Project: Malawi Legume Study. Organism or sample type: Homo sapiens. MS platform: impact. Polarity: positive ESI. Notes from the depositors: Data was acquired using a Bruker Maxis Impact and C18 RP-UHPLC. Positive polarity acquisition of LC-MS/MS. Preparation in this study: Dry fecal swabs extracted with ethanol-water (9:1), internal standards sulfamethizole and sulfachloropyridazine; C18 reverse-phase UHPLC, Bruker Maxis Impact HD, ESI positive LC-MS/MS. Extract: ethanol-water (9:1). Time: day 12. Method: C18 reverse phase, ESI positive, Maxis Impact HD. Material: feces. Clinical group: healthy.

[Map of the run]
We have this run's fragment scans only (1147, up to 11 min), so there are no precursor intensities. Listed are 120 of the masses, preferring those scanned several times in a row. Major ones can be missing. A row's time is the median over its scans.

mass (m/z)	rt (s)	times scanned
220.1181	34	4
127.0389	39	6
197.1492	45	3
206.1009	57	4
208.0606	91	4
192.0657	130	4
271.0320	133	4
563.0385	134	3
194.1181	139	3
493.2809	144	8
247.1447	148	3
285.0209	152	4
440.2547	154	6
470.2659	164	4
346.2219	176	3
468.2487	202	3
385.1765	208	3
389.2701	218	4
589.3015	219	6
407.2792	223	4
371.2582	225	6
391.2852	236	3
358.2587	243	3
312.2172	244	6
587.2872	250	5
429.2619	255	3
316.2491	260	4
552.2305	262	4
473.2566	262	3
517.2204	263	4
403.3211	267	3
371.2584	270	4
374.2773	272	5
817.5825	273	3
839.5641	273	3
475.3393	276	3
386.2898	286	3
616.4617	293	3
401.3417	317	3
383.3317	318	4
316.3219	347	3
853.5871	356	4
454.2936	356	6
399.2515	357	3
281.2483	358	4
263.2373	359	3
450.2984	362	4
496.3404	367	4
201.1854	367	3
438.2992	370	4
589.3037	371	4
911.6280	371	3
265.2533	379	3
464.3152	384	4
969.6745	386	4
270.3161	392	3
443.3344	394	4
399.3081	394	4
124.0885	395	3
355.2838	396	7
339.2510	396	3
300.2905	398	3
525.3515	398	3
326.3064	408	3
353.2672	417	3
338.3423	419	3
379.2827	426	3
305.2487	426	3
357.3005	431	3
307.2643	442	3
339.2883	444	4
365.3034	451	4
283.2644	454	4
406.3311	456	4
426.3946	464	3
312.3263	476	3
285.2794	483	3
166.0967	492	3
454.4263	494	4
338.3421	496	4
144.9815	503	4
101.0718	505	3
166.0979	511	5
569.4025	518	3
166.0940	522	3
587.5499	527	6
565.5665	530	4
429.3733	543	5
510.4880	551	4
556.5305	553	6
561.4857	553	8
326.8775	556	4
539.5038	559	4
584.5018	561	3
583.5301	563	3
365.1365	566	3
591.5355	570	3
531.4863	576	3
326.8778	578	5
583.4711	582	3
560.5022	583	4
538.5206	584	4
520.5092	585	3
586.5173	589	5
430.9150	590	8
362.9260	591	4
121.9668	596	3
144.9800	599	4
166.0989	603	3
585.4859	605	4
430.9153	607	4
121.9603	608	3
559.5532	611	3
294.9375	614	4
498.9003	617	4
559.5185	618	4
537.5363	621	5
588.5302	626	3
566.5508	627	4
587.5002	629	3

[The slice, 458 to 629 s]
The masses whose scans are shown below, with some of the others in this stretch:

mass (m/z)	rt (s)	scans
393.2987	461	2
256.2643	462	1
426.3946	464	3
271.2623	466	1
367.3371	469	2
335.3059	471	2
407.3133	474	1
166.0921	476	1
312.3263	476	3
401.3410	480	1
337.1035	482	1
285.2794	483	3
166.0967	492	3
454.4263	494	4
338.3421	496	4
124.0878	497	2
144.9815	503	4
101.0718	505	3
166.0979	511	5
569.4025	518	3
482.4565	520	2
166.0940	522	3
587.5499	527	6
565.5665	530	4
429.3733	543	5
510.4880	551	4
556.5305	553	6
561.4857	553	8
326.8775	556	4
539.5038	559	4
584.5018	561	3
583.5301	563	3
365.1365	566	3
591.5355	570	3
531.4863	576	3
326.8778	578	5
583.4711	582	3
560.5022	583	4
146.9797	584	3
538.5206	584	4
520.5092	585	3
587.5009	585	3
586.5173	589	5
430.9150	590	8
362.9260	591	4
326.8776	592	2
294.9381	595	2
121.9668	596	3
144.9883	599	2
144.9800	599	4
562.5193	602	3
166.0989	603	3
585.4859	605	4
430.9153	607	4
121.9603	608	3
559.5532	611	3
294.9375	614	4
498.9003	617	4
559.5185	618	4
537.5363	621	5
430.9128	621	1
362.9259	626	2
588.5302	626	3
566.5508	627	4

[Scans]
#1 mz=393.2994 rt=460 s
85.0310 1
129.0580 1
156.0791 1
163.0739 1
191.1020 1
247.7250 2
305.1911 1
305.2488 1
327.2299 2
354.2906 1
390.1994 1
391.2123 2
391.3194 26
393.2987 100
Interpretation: Best ion formula, uncertain: C24H41O4+. A better scan would help confirm this.

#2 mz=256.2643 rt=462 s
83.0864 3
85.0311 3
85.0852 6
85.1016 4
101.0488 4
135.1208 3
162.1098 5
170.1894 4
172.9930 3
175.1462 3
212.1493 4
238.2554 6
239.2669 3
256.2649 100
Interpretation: Best ion formula, uncertain: C16H34NO+. A better scan would help confirm this.

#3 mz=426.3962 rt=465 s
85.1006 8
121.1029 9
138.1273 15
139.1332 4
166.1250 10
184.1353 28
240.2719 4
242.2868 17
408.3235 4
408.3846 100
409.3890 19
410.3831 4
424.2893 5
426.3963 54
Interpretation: Composition C26H52NO3+; not identified further. A better scan would help confirm this.
Annotated peaks: 85.1006 C6H13+; 138.1273 C9H16N+; 408.3846 C26H50NO2+; 426.3963 C26H52NO3+ (precursor)

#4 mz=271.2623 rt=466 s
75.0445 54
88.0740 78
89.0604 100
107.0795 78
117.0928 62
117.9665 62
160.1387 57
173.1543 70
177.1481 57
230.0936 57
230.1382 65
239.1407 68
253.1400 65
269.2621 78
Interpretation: Composition C17H35O2+; not identified further. A better scan would help confirm this.

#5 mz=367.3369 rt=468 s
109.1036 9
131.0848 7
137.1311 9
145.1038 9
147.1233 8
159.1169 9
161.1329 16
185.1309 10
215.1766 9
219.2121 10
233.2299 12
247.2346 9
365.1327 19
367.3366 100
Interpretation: Best ion formula, uncertain: C27H43+.

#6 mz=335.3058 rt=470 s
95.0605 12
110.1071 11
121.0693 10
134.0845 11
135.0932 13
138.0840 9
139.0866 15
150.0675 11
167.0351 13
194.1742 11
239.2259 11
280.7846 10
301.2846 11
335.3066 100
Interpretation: Best ion formula, uncertain: C21H39N2O+. A better scan would help confirm this.

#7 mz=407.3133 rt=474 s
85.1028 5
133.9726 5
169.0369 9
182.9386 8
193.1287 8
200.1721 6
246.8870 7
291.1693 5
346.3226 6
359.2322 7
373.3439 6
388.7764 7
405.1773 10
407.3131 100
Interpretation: Best ion formula, uncertain: C23H44NaO4+. Another ion of the same compound would help confirm this.

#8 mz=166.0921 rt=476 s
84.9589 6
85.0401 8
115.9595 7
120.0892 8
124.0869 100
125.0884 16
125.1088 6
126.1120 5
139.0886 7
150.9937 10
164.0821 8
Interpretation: Unassigned.

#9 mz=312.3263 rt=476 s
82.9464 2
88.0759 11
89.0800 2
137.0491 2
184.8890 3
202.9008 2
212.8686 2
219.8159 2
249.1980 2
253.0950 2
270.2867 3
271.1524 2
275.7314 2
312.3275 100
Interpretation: Best ion formula, uncertain: C20H42NO+.

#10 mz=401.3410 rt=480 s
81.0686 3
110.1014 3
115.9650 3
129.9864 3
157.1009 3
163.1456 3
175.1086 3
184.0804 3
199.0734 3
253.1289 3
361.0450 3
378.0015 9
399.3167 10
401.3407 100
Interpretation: Best ion formula, uncertain: C27H45O2+. A better scan would help confirm this.

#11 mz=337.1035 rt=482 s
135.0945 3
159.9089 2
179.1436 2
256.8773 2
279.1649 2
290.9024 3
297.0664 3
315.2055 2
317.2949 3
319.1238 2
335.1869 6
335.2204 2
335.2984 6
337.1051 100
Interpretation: Best ion formula, uncertain: C18H18NaO5+. A better scan would help confirm this.

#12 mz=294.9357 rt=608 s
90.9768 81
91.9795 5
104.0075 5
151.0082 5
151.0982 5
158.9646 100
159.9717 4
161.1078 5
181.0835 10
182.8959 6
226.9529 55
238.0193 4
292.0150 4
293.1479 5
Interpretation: Reads as salt cluster ion.

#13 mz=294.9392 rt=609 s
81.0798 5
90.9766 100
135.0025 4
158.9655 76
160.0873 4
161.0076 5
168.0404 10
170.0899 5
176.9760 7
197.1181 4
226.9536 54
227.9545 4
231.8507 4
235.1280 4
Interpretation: Reads as salt cluster ion.

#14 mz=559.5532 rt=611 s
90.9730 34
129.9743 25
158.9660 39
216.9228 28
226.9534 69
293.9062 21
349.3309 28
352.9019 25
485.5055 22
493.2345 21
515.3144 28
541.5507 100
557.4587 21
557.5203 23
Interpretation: Reads as inorganic or metal-containing ion.

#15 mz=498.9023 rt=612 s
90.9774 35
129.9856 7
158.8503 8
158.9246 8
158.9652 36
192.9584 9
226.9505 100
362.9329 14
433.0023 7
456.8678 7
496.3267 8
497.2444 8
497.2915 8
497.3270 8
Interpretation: Reads as salt cluster ion. A better scan would help confirm this.

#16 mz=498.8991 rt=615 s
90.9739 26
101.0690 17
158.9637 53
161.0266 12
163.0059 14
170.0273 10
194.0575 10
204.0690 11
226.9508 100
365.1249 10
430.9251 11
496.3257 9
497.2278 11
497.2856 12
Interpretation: Reads as salt cluster ion. A better scan would help confirm this.

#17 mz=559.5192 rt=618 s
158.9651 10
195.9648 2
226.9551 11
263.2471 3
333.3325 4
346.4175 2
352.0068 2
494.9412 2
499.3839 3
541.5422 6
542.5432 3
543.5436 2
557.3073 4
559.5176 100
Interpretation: Best ion formula, uncertain: C34H68N2NaO2+. Another ion of the same compound would help confirm this.

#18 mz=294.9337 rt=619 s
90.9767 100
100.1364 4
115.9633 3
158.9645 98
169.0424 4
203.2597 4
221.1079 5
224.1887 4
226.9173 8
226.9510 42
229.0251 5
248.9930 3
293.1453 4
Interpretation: Reads as inorganic or metal-containing ion.

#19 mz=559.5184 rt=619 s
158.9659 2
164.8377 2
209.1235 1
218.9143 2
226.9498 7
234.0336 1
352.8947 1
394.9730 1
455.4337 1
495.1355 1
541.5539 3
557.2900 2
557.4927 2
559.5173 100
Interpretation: Best ion formula, uncertain: C34H68N2NaO2+. Another ion of the same compound would help confirm this.

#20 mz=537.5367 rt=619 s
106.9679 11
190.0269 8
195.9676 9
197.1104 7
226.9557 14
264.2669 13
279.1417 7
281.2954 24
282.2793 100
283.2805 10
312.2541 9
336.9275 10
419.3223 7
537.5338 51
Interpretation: Best ion formula, uncertain: C34H69N2O2+.
Ranked candidates for C34H68N2O2 [M+H]+: N-[2-(hexadecanoylamino)ethyl]hexadecanamide, CCCCCCCCCCCCCCCC(=O)NCCNC(=O)CCCCCCCCCCCCCCC, p=0.21; 2-hexyl-N-[2-(2-hexyldecanoylamino)ethyl]decanamide, CCCCCCCCC(CCCCCC)C(=O)NCCNC(=O)C(CCCCCC)CCCCCCCC, p=0.06; something else, p=0.73
Annotated peaks: 281.2954 C18H37N2+; 282.2793 C18H36NO+; 537.5338 C34H69N2O2+ (precursor)

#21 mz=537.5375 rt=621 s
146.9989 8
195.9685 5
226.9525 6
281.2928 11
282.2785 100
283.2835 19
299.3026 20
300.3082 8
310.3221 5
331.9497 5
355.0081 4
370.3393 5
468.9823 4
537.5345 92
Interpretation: Best ion formula, uncertain: C34H69N2O2+. A better scan would help confirm this.

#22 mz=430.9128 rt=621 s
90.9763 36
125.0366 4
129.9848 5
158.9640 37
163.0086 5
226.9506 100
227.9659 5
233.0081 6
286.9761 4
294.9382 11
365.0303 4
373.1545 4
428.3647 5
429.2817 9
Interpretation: Reads as salt cluster ion.

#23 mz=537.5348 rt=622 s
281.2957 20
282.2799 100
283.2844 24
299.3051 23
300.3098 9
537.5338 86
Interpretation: Tentatively N-[2-(hexadecanoylamino)ethyl]hexadecanamide, CCCCCCCCCCCCCCCC(=O)NCCNC(=O)CCCCCCCCCCCCCCC or a related isomer (C34H68N2O2, [M+H]+). Class: Fatty Acyls. A better scan would help confirm this.
Annotated peaks: 281.2957 C18H37N2+; 282.2799 C18H36NO+; 299.3051 C18H39N2O+; 537.5338 C34H69N2O2+ (precursor)

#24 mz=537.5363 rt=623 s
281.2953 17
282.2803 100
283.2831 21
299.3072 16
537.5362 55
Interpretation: Tentatively N-[2-(hexadecanoylamino)ethyl]hexadecanamide, CCCCCCCCCCCCCCCC(=O)NCCNC(=O)CCCCCCCCCCCCCCC or a related isomer (C34H68N2O2, [M+H]+). Class: Fatty Acyls.
Annotated peaks: 281.2953 C18H37N2+; 282.2803 C18H36NO+; 299.3072 C18H39N2O+; 537.5362 C34H69N2O2+ (precursor)

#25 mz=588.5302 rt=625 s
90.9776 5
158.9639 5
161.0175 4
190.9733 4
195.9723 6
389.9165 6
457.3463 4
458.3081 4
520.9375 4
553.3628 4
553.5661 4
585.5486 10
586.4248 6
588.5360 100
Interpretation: Best ion formula, uncertain: C36H71NNaO3+. Another ion of the same compound would help confirm this.

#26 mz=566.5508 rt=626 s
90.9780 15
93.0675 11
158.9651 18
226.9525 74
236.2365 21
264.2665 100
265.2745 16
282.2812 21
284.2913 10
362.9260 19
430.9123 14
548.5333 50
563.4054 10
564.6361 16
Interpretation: Composition C36H72NO3+; not identified further. A better scan would help confirm this.

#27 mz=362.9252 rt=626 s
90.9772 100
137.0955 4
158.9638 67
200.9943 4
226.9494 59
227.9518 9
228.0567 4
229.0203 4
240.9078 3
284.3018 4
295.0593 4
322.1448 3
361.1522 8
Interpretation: Reads as salt cluster ion.

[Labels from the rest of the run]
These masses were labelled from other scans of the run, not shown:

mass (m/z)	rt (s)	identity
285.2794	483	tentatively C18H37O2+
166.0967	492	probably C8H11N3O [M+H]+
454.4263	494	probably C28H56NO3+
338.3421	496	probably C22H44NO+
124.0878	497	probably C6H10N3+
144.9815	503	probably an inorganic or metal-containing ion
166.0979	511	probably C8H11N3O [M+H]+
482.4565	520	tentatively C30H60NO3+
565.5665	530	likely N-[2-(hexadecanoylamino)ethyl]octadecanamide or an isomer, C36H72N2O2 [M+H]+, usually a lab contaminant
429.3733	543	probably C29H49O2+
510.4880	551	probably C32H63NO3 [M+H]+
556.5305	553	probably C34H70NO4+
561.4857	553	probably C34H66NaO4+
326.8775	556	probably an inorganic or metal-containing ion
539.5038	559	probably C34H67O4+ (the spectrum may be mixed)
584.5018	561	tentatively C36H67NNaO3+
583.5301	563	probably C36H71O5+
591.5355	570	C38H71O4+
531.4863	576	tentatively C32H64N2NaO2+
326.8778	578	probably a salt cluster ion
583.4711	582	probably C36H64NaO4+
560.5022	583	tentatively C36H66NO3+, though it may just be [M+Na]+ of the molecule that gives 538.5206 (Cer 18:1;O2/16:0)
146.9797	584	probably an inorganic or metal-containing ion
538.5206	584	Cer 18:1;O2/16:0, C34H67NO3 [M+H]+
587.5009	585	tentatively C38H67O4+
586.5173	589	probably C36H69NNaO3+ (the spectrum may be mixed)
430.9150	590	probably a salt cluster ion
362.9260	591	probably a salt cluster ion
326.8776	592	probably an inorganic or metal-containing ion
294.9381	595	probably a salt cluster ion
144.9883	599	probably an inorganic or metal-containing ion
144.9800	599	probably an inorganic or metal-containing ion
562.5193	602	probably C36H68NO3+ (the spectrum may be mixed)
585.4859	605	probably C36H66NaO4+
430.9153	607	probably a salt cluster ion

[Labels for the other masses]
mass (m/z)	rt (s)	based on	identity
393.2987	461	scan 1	tentatively C24H41O4+
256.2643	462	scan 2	tentatively C16H34NO+
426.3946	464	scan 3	probably C26H52NO3+
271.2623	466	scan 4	probably C17H35O2+
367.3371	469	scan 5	tentatively C27H43+
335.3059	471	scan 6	tentatively C21H39N2O+
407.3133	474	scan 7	tentatively C23H44NaO4+
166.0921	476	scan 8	unlabelled
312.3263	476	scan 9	tentatively C20H42NO+
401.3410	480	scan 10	tentatively C27H45O2+
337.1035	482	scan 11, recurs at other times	tentatively C18H18NaO5+ (perhaps background, or a peak's tail)
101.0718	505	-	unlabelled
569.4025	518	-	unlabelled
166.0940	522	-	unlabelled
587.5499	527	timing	probably [M+Na]+ of the molecule that gives 565.5665 (likely N-[2-(hexadecanoylamino)ethyl]octadecanamide or an isomer), usually a lab contaminant
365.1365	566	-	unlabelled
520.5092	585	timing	probably [M+H-H2O]+ of the molecule that gives 538.5206 (Cer 18:1;O2/16:0)
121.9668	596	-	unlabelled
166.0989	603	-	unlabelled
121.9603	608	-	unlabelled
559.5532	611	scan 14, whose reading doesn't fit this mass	unlabelled
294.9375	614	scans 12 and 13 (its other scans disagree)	probably a salt cluster ion
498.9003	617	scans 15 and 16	probably a salt cluster ion
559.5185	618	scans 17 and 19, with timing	probably [M+Na]+ of the molecule that gives 537.5363 (tentatively N-[2-(hexadecanoylamino)ethyl]hexadecanamide or an isomer), usually a lab contaminant
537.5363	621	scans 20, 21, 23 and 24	tentatively N-[2-(hexadecanoylamino)ethyl]hexadecanamide or an isomer, C34H68N2O2 [M+H]+, usually a lab contaminant
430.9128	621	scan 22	probably a salt cluster ion
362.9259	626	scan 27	probably a salt cluster ion
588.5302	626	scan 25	tentatively C36H71NNaO3+
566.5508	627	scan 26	probably C36H72NO3+

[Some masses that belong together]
- At 530 s, 2 masses probably come from one molecule, likely N-[2-(hexadecanoylamino)ethyl]octadecanamide or an isomer (C36H72N2O2), usually a lab contaminant: 565.5665 [M+H]+ and 587.5499 [M+Na]+.
- At 584 s, 2 masses probably come from one molecule, Cer 18:1;O2/16:0 (C34H67NO3): 538.5206 [M+H]+ and 520.5092 [M+H-H2O]+.
- At 621 s, 2 masses probably come from one molecule, tentatively N-[2-(hexadecanoylamino)ethyl]hexadecanamide or an isomer (C34H68N2O2), usually a lab contaminant: 537.5363 [M+H]+ and 559.5185 [M+Na]+.